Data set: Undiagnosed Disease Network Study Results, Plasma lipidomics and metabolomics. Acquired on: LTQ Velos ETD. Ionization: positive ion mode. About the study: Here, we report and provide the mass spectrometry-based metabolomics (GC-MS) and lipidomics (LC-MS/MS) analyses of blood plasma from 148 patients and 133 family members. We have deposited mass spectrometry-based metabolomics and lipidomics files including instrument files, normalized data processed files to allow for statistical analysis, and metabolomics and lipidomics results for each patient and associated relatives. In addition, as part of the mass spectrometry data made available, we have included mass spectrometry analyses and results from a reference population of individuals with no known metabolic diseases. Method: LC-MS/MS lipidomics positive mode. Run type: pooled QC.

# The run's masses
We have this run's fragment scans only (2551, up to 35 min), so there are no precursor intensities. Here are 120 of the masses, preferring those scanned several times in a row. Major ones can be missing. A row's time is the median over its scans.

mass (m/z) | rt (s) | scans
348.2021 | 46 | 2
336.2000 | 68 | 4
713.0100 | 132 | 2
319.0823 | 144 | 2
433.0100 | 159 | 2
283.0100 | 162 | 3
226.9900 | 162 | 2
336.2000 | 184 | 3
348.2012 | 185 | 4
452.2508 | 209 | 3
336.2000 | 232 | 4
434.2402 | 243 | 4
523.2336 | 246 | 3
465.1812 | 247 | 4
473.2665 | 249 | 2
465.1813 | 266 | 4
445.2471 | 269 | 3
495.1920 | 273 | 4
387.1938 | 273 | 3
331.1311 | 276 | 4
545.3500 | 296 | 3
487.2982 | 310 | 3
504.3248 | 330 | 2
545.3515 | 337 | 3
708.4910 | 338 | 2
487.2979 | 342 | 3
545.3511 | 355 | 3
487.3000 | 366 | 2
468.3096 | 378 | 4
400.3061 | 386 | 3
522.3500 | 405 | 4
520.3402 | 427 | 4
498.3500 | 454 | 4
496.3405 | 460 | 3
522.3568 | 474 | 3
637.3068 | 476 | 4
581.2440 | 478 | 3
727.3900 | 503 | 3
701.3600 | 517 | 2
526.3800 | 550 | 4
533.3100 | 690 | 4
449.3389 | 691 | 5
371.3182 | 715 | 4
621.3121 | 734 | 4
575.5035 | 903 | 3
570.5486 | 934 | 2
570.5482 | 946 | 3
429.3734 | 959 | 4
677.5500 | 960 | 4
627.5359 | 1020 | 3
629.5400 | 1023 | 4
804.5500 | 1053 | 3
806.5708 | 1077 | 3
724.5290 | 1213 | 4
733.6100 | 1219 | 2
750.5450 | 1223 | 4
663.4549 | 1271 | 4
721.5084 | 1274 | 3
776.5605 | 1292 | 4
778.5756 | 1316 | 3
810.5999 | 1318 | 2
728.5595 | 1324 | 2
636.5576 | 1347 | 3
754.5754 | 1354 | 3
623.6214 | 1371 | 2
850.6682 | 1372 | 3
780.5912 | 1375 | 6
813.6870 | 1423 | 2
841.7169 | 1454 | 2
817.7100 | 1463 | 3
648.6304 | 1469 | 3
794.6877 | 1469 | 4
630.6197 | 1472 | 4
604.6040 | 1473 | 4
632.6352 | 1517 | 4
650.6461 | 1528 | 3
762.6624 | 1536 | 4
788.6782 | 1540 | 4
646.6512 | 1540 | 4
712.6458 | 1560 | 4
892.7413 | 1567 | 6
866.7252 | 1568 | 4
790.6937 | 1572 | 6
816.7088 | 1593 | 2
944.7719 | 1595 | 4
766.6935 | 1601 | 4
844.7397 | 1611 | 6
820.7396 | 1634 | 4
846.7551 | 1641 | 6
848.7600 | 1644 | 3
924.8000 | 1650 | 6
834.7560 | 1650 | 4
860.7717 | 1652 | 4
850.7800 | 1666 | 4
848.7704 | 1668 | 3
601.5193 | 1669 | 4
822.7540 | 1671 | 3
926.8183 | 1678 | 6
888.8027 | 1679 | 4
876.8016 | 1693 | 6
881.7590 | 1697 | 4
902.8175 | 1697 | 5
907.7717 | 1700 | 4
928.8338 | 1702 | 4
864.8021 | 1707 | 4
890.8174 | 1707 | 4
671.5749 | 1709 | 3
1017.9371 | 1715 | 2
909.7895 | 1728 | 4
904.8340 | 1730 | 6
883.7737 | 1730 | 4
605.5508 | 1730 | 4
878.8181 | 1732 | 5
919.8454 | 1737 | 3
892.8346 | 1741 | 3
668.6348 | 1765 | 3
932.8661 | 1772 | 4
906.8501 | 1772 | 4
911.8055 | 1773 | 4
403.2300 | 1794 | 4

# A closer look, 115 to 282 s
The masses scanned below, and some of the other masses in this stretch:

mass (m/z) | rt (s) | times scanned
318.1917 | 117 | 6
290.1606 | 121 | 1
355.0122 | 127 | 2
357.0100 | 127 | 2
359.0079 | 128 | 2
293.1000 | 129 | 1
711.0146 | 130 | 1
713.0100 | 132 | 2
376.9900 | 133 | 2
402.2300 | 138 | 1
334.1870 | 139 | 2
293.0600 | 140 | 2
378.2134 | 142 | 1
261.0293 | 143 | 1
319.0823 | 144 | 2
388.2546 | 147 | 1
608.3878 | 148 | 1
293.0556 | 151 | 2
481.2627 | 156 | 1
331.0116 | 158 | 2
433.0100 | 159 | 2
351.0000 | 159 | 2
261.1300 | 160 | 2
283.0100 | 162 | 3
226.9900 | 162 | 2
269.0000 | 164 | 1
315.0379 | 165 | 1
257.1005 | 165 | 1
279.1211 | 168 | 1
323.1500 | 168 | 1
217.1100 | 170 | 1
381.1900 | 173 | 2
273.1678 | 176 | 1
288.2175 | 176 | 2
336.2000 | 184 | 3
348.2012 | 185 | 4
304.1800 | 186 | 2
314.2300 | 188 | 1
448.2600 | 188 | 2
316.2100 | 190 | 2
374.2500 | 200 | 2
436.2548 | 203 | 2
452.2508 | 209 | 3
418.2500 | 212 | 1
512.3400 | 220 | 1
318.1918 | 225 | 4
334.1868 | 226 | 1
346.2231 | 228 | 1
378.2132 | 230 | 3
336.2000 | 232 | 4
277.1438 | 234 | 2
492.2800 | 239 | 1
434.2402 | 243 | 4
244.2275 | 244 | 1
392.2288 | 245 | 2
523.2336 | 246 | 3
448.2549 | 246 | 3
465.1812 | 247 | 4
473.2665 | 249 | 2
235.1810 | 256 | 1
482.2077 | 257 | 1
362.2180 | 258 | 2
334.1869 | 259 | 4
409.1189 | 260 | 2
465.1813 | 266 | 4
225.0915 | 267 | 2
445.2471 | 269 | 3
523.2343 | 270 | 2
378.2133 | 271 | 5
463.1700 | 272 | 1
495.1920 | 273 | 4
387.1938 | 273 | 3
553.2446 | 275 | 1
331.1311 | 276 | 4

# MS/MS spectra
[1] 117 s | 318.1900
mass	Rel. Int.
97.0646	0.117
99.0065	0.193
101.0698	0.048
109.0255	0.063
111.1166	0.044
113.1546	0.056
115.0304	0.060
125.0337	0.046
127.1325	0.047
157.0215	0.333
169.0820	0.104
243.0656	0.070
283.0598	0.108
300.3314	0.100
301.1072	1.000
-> Composition C15H28NO6+; not identified further. This scan alone may not settle the call. Some main peaks are unassigned, so the spectrum may be mixed.

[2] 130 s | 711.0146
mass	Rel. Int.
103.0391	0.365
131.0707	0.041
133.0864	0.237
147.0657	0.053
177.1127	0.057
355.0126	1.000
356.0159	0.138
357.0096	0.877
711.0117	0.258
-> Small ions: 147.0657 C6H11O4+, 133.0864 C6H13O3+, 103.0391 C4H7O3+. No confident formula. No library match.

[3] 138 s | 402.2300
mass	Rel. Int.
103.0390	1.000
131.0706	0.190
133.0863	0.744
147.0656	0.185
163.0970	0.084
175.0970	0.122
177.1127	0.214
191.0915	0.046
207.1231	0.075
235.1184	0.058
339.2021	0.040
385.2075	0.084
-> Small ions: 147.0656 C6H11O4+, 133.0863 C6H13O3+, 131.0706 C6H11O3+, 103.0390 C4H7O3+. Candidate ion formulas, none certain: C20H36NO5S+ 0.13. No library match.

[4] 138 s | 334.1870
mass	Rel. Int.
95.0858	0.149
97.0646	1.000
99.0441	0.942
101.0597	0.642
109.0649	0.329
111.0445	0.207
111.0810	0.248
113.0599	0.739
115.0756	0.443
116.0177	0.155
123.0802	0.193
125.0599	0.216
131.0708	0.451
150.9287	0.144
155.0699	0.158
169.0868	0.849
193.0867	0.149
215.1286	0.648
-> C15H28NO7+; most likely C15H24O7 as [M+NH4]+. No structure assigned. This scan alone may not settle the call. Confidence 0.73.
Peak assignments:
95.0858 C7H11+
97.0646 C6H9O+
99.0441 C5H7O2+
101.0597 C5H9O2+
109.0649 C7H9O+
111.0445 C6H7O2+
111.0810 C7H11O+
113.0599 C6H9O2+
115.0756 C6H11O2+
123.0802 C8H11O+
125.0599 C7H9O2+
131.0708 C6H11O3+
155.0699 C8H11O3+
169.0868 C9H13O3+
215.1286 C11H19O4+

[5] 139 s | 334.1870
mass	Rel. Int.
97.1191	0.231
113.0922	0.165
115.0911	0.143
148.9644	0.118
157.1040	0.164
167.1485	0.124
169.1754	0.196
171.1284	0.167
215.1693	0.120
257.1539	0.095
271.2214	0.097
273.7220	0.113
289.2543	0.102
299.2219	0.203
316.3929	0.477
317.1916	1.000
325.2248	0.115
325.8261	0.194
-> Tentative composition C15H28NO7+. This scan alone may not settle the call. Some main peaks are unassigned, so the spectrum may be mixed.

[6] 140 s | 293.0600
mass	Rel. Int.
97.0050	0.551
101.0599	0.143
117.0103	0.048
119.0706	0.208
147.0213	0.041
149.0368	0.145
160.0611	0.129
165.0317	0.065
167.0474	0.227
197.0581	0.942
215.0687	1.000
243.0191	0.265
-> Small ions: 101.0599 C5H9O2+. No confident formula. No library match.

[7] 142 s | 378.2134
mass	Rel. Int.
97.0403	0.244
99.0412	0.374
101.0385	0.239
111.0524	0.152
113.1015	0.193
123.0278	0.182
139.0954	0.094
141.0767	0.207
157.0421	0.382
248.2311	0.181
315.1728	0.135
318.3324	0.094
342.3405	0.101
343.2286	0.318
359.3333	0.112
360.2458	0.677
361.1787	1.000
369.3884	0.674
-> Small ions: 141.0767 C5H9N4O+, 101.0385 C8H5+, 97.0403 C4H5N2O+. No confident formula. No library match.

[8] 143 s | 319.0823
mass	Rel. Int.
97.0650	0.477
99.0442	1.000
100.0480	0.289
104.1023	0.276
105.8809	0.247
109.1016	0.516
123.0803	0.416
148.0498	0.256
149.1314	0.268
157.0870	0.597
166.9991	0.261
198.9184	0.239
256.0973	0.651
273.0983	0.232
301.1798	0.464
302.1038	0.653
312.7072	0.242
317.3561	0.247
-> Small ions: 109.1016 C8H13+, 99.0442 C5H7O2+, 97.0650 C6H9O+. No confident formula. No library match.

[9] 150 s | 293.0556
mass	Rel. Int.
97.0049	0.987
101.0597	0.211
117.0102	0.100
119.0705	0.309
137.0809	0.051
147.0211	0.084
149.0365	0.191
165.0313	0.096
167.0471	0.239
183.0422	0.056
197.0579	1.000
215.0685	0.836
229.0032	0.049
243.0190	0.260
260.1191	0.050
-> Reads as inorganic or metal-containing ion. This scan alone may not settle the call. Confidence 0.78.

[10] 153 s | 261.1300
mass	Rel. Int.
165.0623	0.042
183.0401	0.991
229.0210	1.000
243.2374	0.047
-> Tentative composition C10H22NaO6+. Another ion of the same compound would help confirm this. Some main peaks are unassigned, so the spectrum may be mixed.

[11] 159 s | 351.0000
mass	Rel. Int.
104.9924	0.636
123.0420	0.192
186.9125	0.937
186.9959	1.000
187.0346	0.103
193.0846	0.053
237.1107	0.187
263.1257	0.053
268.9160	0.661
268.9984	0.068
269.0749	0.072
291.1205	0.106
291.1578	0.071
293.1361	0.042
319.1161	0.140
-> Likely salt cluster ion: C8H12O8Na5+. This scan alone may not settle the call. Confidence 0.78.

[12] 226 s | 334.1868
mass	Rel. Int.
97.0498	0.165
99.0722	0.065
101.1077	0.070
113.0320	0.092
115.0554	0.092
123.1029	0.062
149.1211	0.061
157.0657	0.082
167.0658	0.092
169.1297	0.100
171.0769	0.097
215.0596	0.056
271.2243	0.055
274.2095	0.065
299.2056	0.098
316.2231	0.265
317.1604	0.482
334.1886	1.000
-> Composition C15H28NO7+; not identified further. This scan alone may not settle the call.

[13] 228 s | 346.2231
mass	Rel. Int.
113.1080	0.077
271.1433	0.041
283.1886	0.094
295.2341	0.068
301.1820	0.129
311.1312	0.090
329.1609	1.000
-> Composition C17H32NO6+; not identified further. This scan alone may not settle the call. Some main peaks are unassigned, so the spectrum may be mixed.

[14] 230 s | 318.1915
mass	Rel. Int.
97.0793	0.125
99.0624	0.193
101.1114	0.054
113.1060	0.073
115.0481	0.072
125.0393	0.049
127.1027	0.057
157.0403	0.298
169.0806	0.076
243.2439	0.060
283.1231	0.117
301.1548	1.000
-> Composition C15H28NO6+; not identified further. This scan alone may not settle the call.

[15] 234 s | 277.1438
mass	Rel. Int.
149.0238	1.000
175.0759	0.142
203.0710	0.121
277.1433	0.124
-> C16H21O4+; most likely C16H20O4 as [M+H]+. No structure assigned. Confidence 0.70.
Peak assignments:
149.0238 C8H5O3+
175.0759 C11H11O2+
203.0710 C12H11O3+
277.1433 C16H21O4+ (precursor)

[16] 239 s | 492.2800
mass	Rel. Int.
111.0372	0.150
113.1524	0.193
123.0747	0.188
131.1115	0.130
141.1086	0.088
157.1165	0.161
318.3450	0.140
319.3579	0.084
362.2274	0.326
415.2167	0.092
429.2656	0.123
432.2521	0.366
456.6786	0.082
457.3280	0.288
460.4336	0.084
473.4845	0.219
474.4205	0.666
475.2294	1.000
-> Tentative composition C23H42NO10+. This scan alone may not settle the call.

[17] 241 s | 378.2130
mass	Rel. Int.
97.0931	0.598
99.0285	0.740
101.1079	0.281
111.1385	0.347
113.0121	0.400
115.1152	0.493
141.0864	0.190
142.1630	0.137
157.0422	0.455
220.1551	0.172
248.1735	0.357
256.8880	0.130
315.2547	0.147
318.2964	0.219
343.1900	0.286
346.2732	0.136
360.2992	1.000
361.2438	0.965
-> Tentative composition C17H32NO8+. This scan alone may not settle the call. Some main peaks are unassigned, so the spectrum may be mixed.

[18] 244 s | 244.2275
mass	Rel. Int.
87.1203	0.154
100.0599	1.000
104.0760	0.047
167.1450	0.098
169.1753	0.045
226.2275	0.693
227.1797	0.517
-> Tentative composition C14H30NO2+. This scan alone may not settle the call.

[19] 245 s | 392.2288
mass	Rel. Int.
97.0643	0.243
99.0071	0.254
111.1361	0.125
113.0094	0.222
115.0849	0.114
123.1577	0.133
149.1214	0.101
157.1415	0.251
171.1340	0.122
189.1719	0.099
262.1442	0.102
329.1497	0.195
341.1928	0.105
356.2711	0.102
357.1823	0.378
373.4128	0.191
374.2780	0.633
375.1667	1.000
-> Tentative composition C18H34NO8+. This scan alone may not settle the call.

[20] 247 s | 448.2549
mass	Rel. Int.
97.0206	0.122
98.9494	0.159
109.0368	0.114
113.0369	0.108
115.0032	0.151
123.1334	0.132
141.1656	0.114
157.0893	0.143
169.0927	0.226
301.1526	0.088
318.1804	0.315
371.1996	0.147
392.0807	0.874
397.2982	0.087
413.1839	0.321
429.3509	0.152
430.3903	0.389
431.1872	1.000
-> Small ions: 115.0032 C4H3O4+. No confident formula. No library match.

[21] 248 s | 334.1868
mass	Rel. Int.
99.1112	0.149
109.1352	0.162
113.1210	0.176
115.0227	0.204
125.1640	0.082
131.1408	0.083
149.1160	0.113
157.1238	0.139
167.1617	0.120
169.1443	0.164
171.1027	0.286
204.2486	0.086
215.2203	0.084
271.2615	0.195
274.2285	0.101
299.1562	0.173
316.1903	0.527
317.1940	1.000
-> Composition C15H28NO7+; not identified further. This scan alone may not settle the call.

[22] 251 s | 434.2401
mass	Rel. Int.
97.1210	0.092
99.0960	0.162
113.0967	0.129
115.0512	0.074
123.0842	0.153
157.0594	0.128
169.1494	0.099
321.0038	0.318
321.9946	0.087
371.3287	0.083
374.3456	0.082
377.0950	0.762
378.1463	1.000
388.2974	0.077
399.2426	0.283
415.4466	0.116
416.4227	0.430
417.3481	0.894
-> Tentative composition C20H36NO9+. This scan alone may not settle the call. Some main peaks are unassigned, so the spectrum may be mixed.

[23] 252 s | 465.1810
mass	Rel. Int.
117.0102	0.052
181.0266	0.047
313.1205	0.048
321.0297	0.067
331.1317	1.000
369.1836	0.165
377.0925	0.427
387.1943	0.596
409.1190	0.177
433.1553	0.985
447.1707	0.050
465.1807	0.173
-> Neutral losses: CH4O to 433.1553, C4H8 to 409.1190. Candidate ion formulas, none certain: C20H35O8P2+ 0.63. Top candidate: [M+H]+ of C20H34O8P2. If C20H35O8P2+: fragment formulas: 447.1707 C20H33O7P2+, 433.1553 C19H31O7P2+, 409.1190 C16H27O8P2+, 377.0925 C15H23O7P2+, 369.1836 C19H30O5P+, 321.0297 C11H15O7P2+, 313.1205 C15H22O5P+, 181.0266 C5H10O5P+. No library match.

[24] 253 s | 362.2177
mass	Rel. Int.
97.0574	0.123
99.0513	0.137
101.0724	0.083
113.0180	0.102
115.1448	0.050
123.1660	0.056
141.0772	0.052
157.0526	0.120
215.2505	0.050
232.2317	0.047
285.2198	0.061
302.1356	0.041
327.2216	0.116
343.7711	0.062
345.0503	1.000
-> Composition C17H32NO7+; not identified further. This scan alone may not settle the call. Some main peaks are unassigned, so the spectrum may be mixed.

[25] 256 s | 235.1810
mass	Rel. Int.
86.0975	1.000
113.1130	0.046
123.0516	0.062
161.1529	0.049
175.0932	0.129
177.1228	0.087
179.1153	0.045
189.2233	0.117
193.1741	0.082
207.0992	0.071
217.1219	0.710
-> C14H23N2O+; most likely C14H22N2O as [M+H]+. No structure assigned. Confidence 0.84. Class: Benzene and substituted derivatives.
Peak assignments:
86.0975 C5H12N+

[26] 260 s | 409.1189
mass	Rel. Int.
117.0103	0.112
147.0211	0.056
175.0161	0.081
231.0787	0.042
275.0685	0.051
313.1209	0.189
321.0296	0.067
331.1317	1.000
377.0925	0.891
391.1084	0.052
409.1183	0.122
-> Reads as metal adduct ion. Confidence 0.80.

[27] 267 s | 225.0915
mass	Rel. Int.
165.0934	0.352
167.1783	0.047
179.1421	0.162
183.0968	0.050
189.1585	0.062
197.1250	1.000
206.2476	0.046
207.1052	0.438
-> Composition C15H13O2+; not identified further. This scan alone may not settle the call. Some main peaks are unassigned, so the spectrum may be mixed.

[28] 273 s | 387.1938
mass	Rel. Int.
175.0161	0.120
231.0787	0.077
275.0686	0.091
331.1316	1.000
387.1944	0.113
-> Tentative composition C22H23N6O+. Possibly formed in the source. Confidence 0.61.
Peak assignments:
331.1316 C18H15N6O+
387.1944 C22H23N6O+ (precursor)

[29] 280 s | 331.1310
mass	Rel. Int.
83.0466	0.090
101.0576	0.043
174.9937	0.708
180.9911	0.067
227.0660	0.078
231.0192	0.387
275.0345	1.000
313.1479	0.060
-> Tentative composition C18H15N6O+. Possibly formed in the source. Some main peaks are unassigned, so the spectrum may be mixed.

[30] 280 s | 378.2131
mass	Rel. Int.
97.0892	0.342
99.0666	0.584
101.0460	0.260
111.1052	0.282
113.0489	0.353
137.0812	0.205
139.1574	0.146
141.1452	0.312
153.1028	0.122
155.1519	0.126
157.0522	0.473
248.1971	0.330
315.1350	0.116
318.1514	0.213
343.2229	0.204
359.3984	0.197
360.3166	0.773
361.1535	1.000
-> Tentative composition C17H32NO8+. This scan alone may not settle the call.

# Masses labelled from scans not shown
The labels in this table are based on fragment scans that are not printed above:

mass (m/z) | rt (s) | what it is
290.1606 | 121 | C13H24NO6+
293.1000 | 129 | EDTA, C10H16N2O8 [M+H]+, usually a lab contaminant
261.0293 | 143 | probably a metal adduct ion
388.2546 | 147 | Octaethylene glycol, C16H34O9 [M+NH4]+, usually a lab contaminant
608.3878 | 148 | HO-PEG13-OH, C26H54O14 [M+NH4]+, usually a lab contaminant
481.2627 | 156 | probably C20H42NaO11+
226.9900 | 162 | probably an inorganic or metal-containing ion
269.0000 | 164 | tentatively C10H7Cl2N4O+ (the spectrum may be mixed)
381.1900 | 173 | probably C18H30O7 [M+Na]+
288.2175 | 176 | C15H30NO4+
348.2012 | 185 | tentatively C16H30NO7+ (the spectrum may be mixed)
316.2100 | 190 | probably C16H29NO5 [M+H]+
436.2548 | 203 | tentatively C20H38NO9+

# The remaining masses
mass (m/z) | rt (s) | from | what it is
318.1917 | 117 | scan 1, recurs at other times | probably C15H28NO6+ (the spectrum may be mixed) (perhaps background, or a peak's tail)
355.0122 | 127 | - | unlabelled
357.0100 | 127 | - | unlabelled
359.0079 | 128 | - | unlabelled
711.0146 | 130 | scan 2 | unlabelled
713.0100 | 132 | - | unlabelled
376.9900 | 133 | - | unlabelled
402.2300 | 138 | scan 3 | unlabelled
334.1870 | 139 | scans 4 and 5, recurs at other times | probably C15H24O7 [M+NH4]+ (perhaps background, or a peak's tail)
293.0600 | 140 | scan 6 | unlabelled
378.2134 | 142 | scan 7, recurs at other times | unlabelled (perhaps background, or a peak's tail)
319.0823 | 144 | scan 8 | unlabelled
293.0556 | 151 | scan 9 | probably an inorganic or metal-containing ion
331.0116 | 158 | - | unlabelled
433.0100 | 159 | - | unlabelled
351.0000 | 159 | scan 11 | probably a salt cluster ion
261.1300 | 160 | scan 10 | tentatively C10H22NaO6+ (the spectrum may be mixed)
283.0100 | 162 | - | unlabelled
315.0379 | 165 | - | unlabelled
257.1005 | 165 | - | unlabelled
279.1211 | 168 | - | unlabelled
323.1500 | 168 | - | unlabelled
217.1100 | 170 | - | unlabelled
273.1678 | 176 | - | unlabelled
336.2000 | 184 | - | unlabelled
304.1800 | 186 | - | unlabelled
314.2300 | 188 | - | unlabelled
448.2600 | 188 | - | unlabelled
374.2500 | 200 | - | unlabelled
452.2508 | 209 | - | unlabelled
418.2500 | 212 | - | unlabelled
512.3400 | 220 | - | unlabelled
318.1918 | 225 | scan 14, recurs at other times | probably C15H28NO6+ (perhaps background, or a peak's tail)
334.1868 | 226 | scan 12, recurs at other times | probably C15H28NO7+ (perhaps background, or a peak's tail)
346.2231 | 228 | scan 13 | probably C17H32NO6+ (the spectrum may be mixed)
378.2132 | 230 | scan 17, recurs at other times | tentatively C17H32NO8+ (the spectrum may be mixed) (perhaps background, or a peak's tail)
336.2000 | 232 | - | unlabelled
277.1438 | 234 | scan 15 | probably C16H20O4 [M+H]+
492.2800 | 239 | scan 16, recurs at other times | tentatively C23H42NO10+ (perhaps background, or a peak's tail)
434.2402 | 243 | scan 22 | tentatively C20H36NO9+ (the spectrum may be mixed)
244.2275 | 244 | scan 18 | tentatively C14H30NO2+
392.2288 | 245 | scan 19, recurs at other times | tentatively C18H34NO8+ (perhaps background, or a peak's tail)
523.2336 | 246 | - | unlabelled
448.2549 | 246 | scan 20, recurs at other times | unlabelled (perhaps background, or a peak's tail)
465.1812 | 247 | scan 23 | unlabelled
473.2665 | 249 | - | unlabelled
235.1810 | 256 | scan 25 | probably C14H22N2O [M+H]+
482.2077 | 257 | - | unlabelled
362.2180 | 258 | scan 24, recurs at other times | probably C17H32NO7+ (the spectrum may be mixed) (perhaps background, or a peak's tail)
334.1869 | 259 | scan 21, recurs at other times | probably C15H28NO7+ (perhaps background, or a peak's tail)
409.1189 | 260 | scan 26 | probably a metal adduct ion
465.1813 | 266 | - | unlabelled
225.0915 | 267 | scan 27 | probably C15H13O2+ (the spectrum may be mixed)
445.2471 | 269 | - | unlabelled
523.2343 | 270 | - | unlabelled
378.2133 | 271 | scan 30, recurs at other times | tentatively C17H32NO8+ (perhaps background, or a peak's tail)
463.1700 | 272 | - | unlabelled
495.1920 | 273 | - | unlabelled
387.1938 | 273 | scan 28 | tentatively C22H23N6O+
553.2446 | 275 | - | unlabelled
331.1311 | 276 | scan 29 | tentatively C18H15N6O+ (the spectrum may be mixed)